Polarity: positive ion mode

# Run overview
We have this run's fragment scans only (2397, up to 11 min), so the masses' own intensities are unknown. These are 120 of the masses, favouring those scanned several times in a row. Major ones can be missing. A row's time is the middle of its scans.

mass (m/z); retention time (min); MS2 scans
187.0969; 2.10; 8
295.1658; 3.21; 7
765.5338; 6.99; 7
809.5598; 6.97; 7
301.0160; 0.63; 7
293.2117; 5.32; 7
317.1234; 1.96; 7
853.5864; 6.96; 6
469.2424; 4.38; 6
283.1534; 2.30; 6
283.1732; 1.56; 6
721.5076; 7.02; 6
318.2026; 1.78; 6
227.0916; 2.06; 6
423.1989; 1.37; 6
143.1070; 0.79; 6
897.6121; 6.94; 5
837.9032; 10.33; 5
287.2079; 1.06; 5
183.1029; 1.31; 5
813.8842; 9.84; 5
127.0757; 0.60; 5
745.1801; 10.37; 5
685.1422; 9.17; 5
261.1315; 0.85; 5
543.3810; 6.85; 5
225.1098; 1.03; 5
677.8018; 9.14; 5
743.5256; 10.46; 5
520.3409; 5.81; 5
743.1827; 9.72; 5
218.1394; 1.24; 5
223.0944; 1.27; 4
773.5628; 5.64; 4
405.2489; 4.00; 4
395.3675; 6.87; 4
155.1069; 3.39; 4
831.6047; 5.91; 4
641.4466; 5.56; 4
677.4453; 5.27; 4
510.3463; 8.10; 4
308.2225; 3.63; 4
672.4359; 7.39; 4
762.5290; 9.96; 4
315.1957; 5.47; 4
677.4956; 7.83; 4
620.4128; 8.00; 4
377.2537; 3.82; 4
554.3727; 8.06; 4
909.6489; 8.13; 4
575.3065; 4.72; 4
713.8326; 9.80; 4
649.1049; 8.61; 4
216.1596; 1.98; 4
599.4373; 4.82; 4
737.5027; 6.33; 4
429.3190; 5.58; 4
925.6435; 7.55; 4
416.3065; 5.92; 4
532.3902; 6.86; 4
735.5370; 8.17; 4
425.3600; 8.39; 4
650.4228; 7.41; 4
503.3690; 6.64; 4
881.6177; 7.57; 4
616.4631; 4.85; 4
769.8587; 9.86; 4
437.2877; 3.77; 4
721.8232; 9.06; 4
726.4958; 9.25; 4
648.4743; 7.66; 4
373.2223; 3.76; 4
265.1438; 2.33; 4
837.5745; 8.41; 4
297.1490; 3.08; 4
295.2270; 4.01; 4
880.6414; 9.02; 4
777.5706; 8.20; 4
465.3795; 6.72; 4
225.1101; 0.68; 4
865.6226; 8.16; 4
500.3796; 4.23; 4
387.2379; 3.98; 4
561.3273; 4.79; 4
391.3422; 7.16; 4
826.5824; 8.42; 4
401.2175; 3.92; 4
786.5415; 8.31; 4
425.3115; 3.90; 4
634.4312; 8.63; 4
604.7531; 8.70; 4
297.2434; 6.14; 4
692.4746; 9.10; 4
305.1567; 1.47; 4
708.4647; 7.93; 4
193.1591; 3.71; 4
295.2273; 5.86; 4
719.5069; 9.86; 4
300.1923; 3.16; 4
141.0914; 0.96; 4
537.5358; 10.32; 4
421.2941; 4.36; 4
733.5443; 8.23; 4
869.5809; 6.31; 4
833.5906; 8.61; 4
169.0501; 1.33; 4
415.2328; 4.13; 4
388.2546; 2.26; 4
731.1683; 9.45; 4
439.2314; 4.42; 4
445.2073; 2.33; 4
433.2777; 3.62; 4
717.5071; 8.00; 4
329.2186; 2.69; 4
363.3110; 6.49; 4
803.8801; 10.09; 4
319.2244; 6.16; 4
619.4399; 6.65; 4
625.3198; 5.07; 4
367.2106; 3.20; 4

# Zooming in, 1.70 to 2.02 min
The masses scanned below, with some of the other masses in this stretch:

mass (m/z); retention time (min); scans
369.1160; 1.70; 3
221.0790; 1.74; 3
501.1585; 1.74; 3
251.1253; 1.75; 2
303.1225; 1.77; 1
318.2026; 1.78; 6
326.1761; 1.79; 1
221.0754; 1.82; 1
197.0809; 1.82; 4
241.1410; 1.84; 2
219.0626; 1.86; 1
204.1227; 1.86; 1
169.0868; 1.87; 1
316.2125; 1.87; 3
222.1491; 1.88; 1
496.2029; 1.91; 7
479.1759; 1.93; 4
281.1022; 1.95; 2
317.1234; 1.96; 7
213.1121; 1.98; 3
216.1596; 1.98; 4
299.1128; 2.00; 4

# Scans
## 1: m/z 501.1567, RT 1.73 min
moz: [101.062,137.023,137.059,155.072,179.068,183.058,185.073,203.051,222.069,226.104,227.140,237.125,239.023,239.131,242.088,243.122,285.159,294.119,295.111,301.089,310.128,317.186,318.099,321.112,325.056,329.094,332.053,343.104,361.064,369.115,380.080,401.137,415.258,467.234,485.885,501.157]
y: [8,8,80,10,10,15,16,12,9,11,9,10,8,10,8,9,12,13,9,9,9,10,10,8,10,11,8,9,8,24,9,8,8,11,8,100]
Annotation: Losses from the precursor: C5H8O4 to 369.115. Best ion formula, uncertain: C20H30NaO13+. A better scan would help confirm this.

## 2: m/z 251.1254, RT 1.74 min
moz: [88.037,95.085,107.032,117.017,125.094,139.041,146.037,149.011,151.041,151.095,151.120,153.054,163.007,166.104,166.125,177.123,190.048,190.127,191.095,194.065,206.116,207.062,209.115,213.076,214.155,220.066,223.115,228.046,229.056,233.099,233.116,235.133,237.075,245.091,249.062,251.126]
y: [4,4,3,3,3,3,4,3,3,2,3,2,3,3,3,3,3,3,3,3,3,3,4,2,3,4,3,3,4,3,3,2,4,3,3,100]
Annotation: Losses from the precursor: C2H2O to 209.115. Assigned product ions: 209.115 C10H18NaO3+, 207.062 C9H12NaO4+, 117.017 C4H5O4+, 95.085 C7H11+. Best ion formula, uncertain: C12H20NaO4+.

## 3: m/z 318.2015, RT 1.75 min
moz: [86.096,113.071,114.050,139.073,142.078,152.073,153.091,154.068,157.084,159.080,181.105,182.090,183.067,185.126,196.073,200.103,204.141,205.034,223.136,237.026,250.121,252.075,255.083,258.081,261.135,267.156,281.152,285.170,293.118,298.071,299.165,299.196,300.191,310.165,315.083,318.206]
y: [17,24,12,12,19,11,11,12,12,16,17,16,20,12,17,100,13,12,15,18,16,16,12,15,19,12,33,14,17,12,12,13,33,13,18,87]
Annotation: Losses from the precursor: H2O to 300.191. Small ions: 153.091 C9H13O2+, 113.071 C5H9N2O+, 86.096 C5H12N+.

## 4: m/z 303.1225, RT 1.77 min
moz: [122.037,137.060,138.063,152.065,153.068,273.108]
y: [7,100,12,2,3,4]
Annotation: Best ion formula, uncertain: C17H19O5+. A better scan would help confirm this.

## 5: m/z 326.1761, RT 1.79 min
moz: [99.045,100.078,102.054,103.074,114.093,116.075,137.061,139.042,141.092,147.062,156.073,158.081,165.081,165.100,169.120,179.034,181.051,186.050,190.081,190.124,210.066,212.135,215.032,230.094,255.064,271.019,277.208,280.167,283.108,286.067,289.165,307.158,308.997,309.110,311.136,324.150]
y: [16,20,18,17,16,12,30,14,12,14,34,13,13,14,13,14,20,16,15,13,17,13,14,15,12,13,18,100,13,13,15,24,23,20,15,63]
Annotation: Small ions: 102.054 C4H8NO2+.

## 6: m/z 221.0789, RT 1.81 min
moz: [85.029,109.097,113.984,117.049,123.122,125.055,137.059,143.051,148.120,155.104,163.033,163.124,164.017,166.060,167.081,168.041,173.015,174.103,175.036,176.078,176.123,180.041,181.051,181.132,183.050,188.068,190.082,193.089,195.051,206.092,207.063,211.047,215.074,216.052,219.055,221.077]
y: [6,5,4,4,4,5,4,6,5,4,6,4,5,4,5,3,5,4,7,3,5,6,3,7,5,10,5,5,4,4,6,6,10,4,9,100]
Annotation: Best ion formula, uncertain: C10H14NaO4+. A better scan would help confirm this.

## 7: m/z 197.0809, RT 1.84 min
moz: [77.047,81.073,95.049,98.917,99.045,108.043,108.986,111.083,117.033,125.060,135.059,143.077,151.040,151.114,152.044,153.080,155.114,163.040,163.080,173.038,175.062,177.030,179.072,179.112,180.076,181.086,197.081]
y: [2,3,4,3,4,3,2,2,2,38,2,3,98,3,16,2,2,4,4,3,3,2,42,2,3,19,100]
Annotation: Losses from the precursor: C2H6O to 151.040. Composition C10H13O4+; not identified further. A better scan would help confirm this.

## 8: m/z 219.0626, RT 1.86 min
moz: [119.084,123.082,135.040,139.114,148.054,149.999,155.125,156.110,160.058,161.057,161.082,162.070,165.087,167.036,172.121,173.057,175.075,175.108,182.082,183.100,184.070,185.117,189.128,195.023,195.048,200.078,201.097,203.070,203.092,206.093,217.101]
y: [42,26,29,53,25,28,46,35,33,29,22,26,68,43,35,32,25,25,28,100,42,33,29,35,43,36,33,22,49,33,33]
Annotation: Losses from the precursor: CH2O2 to 173.057.

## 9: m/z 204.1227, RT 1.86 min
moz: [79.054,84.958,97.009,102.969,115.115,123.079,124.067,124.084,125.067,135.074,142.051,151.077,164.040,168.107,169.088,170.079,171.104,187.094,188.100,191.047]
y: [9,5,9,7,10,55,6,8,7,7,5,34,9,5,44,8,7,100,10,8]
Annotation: Composition C9H18NO4+; not identified further. A better scan would help confirm this.

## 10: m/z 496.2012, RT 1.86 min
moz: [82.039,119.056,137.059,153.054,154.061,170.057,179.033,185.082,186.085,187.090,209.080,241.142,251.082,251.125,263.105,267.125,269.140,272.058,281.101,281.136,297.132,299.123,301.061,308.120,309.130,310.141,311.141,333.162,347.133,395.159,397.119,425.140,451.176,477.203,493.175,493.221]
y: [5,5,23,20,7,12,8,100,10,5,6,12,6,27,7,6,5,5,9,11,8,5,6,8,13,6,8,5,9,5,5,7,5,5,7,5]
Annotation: Fragment formulas: 347.133 C15H23O9+, 241.142 C13H21O4+, 153.054 C8H9O3+, 137.059 C8H9O2+. Best ion formula, uncertain: C20H34NO13+.

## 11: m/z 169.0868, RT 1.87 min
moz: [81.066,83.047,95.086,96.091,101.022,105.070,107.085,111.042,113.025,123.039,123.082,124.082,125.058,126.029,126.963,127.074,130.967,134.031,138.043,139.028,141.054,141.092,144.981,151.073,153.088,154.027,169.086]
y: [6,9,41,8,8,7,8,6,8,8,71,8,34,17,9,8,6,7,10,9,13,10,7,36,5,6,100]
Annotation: Losses from the precursor: CO to 141.092, CH2O2 to 123.082, C4H8 to 113.025, C2H2O3 to 95.086. Composition C9H13O3+; not identified further. A better scan would help confirm this.

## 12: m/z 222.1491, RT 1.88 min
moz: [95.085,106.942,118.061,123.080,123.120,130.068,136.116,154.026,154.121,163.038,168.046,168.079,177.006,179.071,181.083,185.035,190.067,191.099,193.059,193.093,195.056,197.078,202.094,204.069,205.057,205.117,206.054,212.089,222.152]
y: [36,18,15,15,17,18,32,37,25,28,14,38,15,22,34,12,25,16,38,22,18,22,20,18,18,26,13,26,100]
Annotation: Composition C13H20NO2+; not identified further. A better scan would help confirm this.

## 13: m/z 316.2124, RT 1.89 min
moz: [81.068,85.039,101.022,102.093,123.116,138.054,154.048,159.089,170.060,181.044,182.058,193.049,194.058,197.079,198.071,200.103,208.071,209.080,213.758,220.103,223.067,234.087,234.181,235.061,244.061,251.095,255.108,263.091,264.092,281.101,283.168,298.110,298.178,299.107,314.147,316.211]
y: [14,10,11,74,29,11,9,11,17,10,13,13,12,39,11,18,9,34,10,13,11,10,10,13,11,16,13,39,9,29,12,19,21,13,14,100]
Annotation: Best ion formula, uncertain: C16H30NO5+. A better scan would help confirm this. Much of the strong signal is not assigned to this ion.

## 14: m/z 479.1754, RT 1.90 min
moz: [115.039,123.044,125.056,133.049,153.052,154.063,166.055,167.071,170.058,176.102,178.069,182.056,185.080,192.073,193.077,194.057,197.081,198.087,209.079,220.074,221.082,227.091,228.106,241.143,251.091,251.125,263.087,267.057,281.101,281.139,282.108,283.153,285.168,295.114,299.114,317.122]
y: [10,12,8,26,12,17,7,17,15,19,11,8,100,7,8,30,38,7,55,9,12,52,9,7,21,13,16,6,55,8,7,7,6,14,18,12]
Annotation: Losses from the precursor: C6H10O5 to 317.122. Fragments: 281.101 C14H17O6+, 185.080 C9H13O4+. [M+H]+ of C20H30O13; probably Kelampayoside A, COc1cc(OC2OC(COC3OCC(O)(CO)C3O)C(O)C(O)C2O)cc(OC)c1OC or a near isomer.
Possible structures for C20H30O13 [M+H]+ (probability):
- 0.23 Kelampayoside A, COc1cc(OC2OC(COC3OCC(O)(CO)C3O)C(O)C(O)C2O)cc(OC)c1OC
- 0.03 COc1cc(OC2OC(COC3OCC(O)C(O)C3O)C(O)C(O)C2O)cc(OC)c1OC
- 0.74 something else

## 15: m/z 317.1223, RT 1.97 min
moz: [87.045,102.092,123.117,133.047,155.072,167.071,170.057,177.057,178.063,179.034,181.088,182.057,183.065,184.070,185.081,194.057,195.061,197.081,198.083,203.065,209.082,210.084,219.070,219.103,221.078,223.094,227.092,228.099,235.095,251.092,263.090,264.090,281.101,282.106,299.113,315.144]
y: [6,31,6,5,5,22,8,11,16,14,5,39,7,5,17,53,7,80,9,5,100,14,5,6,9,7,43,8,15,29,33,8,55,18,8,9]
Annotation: Losses from the precursor: 2 H2O to 281.101, 3 H2O to 263.090. Composition C14H21O8+; not identified further. A better scan would help confirm this.

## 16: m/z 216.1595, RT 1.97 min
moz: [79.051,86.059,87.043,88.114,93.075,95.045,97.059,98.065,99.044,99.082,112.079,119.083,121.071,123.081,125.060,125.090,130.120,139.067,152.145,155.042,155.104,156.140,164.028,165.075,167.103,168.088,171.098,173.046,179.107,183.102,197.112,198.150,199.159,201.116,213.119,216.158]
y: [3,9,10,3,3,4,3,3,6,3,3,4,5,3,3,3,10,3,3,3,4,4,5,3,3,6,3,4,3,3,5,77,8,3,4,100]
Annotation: Assigned product ions: 99.044 C5H7O2+, 86.059 C4H8NO+. Likely formula C11H21NO3 ([M+H]+, ion C11H22NO3+).

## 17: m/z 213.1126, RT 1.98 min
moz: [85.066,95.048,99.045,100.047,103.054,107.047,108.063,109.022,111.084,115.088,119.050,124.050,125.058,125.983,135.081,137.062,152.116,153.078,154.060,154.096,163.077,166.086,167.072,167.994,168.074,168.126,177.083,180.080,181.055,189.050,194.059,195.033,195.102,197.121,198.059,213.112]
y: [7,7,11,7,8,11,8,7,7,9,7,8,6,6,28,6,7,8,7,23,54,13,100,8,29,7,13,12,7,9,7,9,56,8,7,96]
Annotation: Losses from the precursor: H2O to 195.102. Composition C11H17O4+; not identified further. A better scan would help confirm this.

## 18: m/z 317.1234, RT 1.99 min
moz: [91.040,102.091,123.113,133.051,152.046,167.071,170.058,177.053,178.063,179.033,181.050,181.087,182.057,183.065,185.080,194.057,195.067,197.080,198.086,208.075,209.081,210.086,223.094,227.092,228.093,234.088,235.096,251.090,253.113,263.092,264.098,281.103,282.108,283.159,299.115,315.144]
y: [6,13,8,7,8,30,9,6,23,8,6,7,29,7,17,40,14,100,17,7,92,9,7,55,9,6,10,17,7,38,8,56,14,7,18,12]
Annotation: Assigned product ions: 227.092 C11H15O5+, 209.081 C11H13O4+, 197.080 C10H13O4+. Likely formula C14H20O8 ([M+H]+, ion C14H21O8+).

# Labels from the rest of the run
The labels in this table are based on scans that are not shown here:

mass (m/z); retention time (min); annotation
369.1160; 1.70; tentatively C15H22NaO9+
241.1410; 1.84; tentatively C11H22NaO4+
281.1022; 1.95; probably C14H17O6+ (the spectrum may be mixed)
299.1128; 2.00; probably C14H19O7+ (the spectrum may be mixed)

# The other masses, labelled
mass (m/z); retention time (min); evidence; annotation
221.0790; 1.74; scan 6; tentatively C10H14NaO4+
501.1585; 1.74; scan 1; tentatively C20H30NaO13+
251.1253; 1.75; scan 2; tentatively C12H20NaO4+
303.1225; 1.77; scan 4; tentatively C17H19O5+
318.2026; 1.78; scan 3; unknown
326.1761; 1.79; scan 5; unknown
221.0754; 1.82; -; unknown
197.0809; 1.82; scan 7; probably C10H13O4+
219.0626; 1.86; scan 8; unknown
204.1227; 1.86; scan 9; probably C9H18NO4+
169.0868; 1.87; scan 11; probably C9H13O3+
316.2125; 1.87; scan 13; tentatively C16H30NO5+ (the spectrum may be mixed)
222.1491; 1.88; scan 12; probably C13H20NO2+
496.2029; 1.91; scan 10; tentatively C20H34NO13+
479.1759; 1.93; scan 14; likely Kelampayoside A or an isomer, C20H30O13 [M+H]+
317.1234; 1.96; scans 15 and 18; probably C14H20O8 [M+H]+
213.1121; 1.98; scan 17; probably C11H17O4+
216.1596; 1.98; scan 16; probably C11H21NO3 [M+H]+